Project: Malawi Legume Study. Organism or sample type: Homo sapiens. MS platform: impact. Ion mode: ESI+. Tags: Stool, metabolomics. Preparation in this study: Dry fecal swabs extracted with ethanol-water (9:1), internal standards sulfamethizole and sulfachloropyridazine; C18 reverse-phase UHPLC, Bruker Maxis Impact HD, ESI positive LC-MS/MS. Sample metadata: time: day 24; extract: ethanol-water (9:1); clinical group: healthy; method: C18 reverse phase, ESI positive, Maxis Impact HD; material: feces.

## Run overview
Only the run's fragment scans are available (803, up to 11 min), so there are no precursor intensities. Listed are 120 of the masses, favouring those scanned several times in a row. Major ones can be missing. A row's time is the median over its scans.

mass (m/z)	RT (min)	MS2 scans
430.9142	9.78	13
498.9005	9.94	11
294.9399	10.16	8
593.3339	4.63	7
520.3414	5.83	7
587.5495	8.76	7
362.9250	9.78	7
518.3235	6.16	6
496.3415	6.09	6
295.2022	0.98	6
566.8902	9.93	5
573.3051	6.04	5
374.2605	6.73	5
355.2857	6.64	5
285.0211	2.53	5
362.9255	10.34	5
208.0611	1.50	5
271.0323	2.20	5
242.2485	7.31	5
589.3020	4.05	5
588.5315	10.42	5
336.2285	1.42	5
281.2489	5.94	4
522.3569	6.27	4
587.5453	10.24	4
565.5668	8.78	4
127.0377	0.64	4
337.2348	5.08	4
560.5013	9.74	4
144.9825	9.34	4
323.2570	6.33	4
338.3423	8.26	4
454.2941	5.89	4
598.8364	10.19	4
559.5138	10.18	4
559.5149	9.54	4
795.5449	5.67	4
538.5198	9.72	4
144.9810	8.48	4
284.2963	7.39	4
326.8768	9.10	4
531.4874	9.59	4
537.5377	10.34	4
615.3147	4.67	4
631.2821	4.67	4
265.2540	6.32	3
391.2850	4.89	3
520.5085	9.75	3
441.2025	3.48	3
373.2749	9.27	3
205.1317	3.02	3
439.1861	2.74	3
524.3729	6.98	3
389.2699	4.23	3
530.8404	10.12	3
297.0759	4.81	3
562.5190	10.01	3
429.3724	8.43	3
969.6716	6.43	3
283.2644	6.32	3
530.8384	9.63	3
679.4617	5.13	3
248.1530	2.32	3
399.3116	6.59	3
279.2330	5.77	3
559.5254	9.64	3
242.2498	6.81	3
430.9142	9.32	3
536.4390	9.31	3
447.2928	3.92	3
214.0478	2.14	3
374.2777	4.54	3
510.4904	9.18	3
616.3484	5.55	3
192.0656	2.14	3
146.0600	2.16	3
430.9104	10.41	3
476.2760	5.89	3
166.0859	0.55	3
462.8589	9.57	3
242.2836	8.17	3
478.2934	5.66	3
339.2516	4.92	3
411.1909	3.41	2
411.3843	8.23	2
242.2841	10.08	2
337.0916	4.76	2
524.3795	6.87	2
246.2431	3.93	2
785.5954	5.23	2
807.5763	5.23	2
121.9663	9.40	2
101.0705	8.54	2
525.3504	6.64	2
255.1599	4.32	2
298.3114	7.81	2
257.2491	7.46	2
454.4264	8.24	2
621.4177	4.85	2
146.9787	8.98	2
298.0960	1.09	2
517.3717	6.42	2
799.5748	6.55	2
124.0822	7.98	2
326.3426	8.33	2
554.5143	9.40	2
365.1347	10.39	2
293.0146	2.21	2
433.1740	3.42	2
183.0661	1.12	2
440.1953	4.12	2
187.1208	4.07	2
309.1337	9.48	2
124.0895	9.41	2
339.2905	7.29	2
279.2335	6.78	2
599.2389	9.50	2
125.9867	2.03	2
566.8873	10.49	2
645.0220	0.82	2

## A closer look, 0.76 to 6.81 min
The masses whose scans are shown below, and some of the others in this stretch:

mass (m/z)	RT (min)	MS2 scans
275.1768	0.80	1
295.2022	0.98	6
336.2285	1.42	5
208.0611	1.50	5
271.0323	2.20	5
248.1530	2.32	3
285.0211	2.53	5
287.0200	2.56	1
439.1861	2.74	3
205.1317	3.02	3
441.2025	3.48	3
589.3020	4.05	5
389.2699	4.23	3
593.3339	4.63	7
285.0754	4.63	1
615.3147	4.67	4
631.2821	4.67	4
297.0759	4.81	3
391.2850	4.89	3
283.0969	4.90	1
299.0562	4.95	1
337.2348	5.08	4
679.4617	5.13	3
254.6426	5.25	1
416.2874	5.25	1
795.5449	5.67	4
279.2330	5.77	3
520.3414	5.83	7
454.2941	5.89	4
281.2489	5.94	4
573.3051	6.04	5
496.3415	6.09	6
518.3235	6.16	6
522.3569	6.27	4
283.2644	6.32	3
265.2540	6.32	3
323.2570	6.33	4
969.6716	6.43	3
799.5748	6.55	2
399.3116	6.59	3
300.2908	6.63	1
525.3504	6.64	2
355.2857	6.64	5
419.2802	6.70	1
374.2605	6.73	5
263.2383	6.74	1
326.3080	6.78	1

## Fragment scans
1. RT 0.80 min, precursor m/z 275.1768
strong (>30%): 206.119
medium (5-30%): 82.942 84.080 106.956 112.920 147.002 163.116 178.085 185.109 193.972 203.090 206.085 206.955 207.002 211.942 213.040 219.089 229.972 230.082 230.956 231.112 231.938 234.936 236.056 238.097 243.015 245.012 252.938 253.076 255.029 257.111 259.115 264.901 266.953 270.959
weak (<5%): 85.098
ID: Small ions: 84.080 C5H10N+. Candidate ion formulas, none certain: C16H23N2O2+ 0.11.

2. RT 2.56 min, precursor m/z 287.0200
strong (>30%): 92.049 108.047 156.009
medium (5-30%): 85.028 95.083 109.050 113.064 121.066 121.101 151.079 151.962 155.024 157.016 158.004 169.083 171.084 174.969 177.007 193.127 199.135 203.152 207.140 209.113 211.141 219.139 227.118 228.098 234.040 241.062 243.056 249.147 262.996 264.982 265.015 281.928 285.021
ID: Small ions: 85.028 C4H5O2+.

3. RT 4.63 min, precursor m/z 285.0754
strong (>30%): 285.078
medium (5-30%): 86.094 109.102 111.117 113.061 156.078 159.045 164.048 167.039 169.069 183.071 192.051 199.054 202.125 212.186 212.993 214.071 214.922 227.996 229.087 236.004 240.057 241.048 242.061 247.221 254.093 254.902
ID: Best ion formula, uncertain: C16H13O5+.

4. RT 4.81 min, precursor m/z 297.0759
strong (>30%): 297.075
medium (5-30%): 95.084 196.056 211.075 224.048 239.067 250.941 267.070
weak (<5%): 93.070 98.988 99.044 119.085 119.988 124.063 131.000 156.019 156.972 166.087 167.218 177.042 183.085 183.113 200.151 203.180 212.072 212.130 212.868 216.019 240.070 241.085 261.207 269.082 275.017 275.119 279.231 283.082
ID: C17H13O5+; most likely C17H12O5 as [M+H]+. No structure assigned.

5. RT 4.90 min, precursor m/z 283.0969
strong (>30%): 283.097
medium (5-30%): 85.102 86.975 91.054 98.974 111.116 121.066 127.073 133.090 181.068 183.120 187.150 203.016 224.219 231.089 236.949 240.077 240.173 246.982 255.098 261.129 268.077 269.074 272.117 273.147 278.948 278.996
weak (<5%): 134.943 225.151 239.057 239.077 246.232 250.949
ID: Best ion formula, uncertain: C17H15O4+.

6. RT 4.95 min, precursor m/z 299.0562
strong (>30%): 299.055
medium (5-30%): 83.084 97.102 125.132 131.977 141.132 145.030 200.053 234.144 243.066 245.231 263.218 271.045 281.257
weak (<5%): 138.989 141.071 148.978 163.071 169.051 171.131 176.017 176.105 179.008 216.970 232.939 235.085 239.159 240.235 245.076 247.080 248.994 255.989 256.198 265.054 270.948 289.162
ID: Small ions: 141.071 C11H9+, 97.102 C7H13+, 83.084 C6H11+.

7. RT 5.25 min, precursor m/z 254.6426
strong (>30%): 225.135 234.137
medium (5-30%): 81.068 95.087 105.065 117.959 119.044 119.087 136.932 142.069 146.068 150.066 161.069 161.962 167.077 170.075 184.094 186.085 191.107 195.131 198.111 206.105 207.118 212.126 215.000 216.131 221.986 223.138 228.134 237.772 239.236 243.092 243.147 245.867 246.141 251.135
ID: No annotation.

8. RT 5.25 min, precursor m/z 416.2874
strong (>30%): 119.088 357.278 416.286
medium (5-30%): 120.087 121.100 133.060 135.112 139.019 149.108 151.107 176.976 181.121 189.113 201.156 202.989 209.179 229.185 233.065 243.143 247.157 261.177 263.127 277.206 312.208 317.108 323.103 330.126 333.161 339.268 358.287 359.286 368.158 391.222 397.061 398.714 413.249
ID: Small ions: 151.107 C5H15N2O3+, 135.112 C5H15N2O2+.

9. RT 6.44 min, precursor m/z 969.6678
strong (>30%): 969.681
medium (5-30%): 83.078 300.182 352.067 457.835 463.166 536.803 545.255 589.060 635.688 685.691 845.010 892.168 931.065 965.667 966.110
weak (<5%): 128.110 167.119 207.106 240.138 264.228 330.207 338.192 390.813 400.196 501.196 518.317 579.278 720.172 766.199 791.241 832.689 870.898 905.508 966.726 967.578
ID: Best ion formula, uncertain: C48H98NaO17+. This ion alone may not settle the call.

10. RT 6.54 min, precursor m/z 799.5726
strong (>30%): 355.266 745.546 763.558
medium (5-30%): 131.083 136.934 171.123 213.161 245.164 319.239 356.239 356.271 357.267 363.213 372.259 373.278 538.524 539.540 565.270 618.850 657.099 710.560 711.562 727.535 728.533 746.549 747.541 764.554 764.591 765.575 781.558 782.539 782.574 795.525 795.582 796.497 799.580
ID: C48H79O9+; most likely C48H78O9 as [M+H]+. No structure assigned. Confidence 0.74. Likely class: Steroids and steroid derivatives.
Assigned peaks:
m/z 355.266 C24H35O2+
m/z 357.267 C20H37O5+
m/z 363.213 C28H27+
m/z 539.540 C35H71O3+
m/z 727.535 C48H71O5+
m/z 745.546 C48H73O6+ loss of 3 H2O
m/z 747.541 C44H75O9+ loss of C4H4
m/z 781.558 C48H77O8+ loss of H2O
m/z 799.580 C48H79O9+ precursor
Structure candidates for C48H78O9 [M+H]+, most likely first:
CC(CCC(=O)OC(=O)CCC(C)C1CCC2C3C(O)CC4CC(O)CCC4(C)C3CC(O)C12C)C1CCC2C3C(O)CC4CC(O)CCC4(C)C3CC(O)C12C 39%
CC(CCC(=O)OC1CCC2(C)C(C1)CC(O)C1C2CC(O)C2(C)C(C(C)CCC(=O)O)CCC12)C1CCC2C3C(O)CC4CC(O)CCC4(C)C3CC(O)C12C 15%
CC(CCC(=O)C1CC(O)CC2CC(O)C3C(CC(O)C4(C)C(C(C)CCC(=O)O)CCC34)C21C)C1CCC2C3C(O)CC4CC(O)CCC4(C)C3CC(O)C12C 3%
something else 43%

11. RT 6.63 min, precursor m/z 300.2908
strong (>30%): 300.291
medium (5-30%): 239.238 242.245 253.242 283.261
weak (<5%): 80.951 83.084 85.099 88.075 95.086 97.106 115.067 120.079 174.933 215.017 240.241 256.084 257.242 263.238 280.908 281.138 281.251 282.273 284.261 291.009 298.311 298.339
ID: C18H38NO2+; most likely C18H37NO2 as [M+H]+. No structure assigned.

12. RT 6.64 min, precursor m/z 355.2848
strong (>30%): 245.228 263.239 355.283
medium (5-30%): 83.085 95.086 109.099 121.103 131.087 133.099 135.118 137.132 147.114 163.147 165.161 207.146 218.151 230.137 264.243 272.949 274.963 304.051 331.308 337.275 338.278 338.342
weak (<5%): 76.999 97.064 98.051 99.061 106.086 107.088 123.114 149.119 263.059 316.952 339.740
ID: A weak lead: MG 18:2, C21H38O4, [M+H]+. Confidence 0.58.
Assigned peaks:
m/z 83.085 C6H11+
m/z 95.086 C7H11+
m/z 97.064 C6H9O+
m/z 131.087 C10H11+
m/z 137.132 C10H17+
m/z 163.147 C12H19+
m/z 245.228 C18H29+
m/z 263.239 C18H31O+ loss of C3H8O3
m/z 337.275 C21H37O3+ loss of H2O
m/z 355.283 C21H39O4+ precursor

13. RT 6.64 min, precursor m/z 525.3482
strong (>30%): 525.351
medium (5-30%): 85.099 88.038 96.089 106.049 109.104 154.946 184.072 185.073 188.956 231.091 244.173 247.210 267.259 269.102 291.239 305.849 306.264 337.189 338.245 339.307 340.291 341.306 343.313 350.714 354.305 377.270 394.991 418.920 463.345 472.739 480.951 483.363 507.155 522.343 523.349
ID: Small ions: 106.049 C3H8NO3+, 88.038 C3H6NO2+.

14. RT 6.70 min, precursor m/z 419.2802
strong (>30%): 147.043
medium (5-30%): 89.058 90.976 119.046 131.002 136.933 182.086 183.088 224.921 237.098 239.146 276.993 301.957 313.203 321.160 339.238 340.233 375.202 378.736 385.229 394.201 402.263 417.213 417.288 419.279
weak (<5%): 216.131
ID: Best ion formula, uncertain: C25H39O5+.

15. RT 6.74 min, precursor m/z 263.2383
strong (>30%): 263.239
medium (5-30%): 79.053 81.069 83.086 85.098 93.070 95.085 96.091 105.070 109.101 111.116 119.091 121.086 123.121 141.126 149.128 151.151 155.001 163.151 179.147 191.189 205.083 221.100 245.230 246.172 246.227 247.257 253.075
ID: Best ion formula, uncertain: C18H31O+. Possibly formed in the source.

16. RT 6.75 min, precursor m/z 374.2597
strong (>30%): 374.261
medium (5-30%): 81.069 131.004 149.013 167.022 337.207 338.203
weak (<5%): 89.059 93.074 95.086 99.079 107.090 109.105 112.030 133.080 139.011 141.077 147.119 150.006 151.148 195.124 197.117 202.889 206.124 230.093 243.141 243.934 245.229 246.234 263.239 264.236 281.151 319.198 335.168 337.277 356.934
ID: Small ions: 95.086 C7H11+, 89.059 C4H9O2+.

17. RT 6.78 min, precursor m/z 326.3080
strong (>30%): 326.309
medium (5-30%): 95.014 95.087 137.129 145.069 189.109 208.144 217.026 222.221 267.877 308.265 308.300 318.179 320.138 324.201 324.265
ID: Composition C20H40NO2+; not identified further. This scan alone may not settle the call.

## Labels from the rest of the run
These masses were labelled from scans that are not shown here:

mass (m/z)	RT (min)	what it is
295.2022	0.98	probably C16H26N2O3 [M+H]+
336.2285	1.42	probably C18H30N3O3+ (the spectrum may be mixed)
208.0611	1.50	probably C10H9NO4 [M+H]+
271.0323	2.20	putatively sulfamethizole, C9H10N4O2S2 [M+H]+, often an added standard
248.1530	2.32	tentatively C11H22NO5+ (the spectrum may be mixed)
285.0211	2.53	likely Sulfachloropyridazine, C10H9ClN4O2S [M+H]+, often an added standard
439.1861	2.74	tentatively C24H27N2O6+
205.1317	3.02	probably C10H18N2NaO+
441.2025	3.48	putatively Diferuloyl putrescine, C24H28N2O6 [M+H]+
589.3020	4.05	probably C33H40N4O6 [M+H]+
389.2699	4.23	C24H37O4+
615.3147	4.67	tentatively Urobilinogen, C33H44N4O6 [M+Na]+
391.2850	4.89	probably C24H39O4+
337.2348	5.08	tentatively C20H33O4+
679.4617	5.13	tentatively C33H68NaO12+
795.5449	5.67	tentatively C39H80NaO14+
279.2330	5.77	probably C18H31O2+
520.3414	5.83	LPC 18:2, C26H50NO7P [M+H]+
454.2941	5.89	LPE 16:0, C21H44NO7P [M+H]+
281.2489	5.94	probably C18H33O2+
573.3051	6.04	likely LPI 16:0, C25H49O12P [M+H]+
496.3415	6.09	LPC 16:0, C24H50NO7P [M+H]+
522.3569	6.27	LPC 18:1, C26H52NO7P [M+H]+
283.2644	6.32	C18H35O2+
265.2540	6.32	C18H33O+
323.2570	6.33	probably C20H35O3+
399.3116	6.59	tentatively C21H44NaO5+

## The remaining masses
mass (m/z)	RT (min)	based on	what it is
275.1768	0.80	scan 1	unknown
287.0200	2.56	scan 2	unknown
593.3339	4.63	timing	probably [M+H]+ of the molecule that gives 615.3147 (tentatively Urobilinogen)
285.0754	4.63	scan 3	tentatively C16H13O5+
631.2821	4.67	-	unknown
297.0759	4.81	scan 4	probably C17H12O5 [M+H]+
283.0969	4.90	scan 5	tentatively C17H15O4+
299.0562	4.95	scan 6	unknown
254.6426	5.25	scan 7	unknown
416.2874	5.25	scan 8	unknown
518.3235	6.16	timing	probably [M+Na]+ of the molecule that gives 496.3415 (LPC 16:0)
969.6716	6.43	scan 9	tentatively C48H98NaO17+
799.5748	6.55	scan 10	probably C48H78O9 [M+H]+
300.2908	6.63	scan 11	probably C18H37NO2 [M+H]+
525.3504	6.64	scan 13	unknown
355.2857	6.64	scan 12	tentatively MG 18:2, C21H38O4 [M+H]+
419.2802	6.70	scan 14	tentatively C25H39O5+
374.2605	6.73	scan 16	unknown
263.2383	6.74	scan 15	tentatively C18H31O+
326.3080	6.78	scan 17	probably C20H40NO2+

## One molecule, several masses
- At 4.67 min, 2 masses probably come from one molecule, tentatively Urobilinogen (C33H44N4O6): 615.3147 [M+Na]+ and 593.3339 [M+H]+.
- At 6.09 min, 2 masses probably come from one molecule, LPC 16:0 (C24H50NO7P): 496.3415 [M+H]+ and 518.3235 [M+Na]+.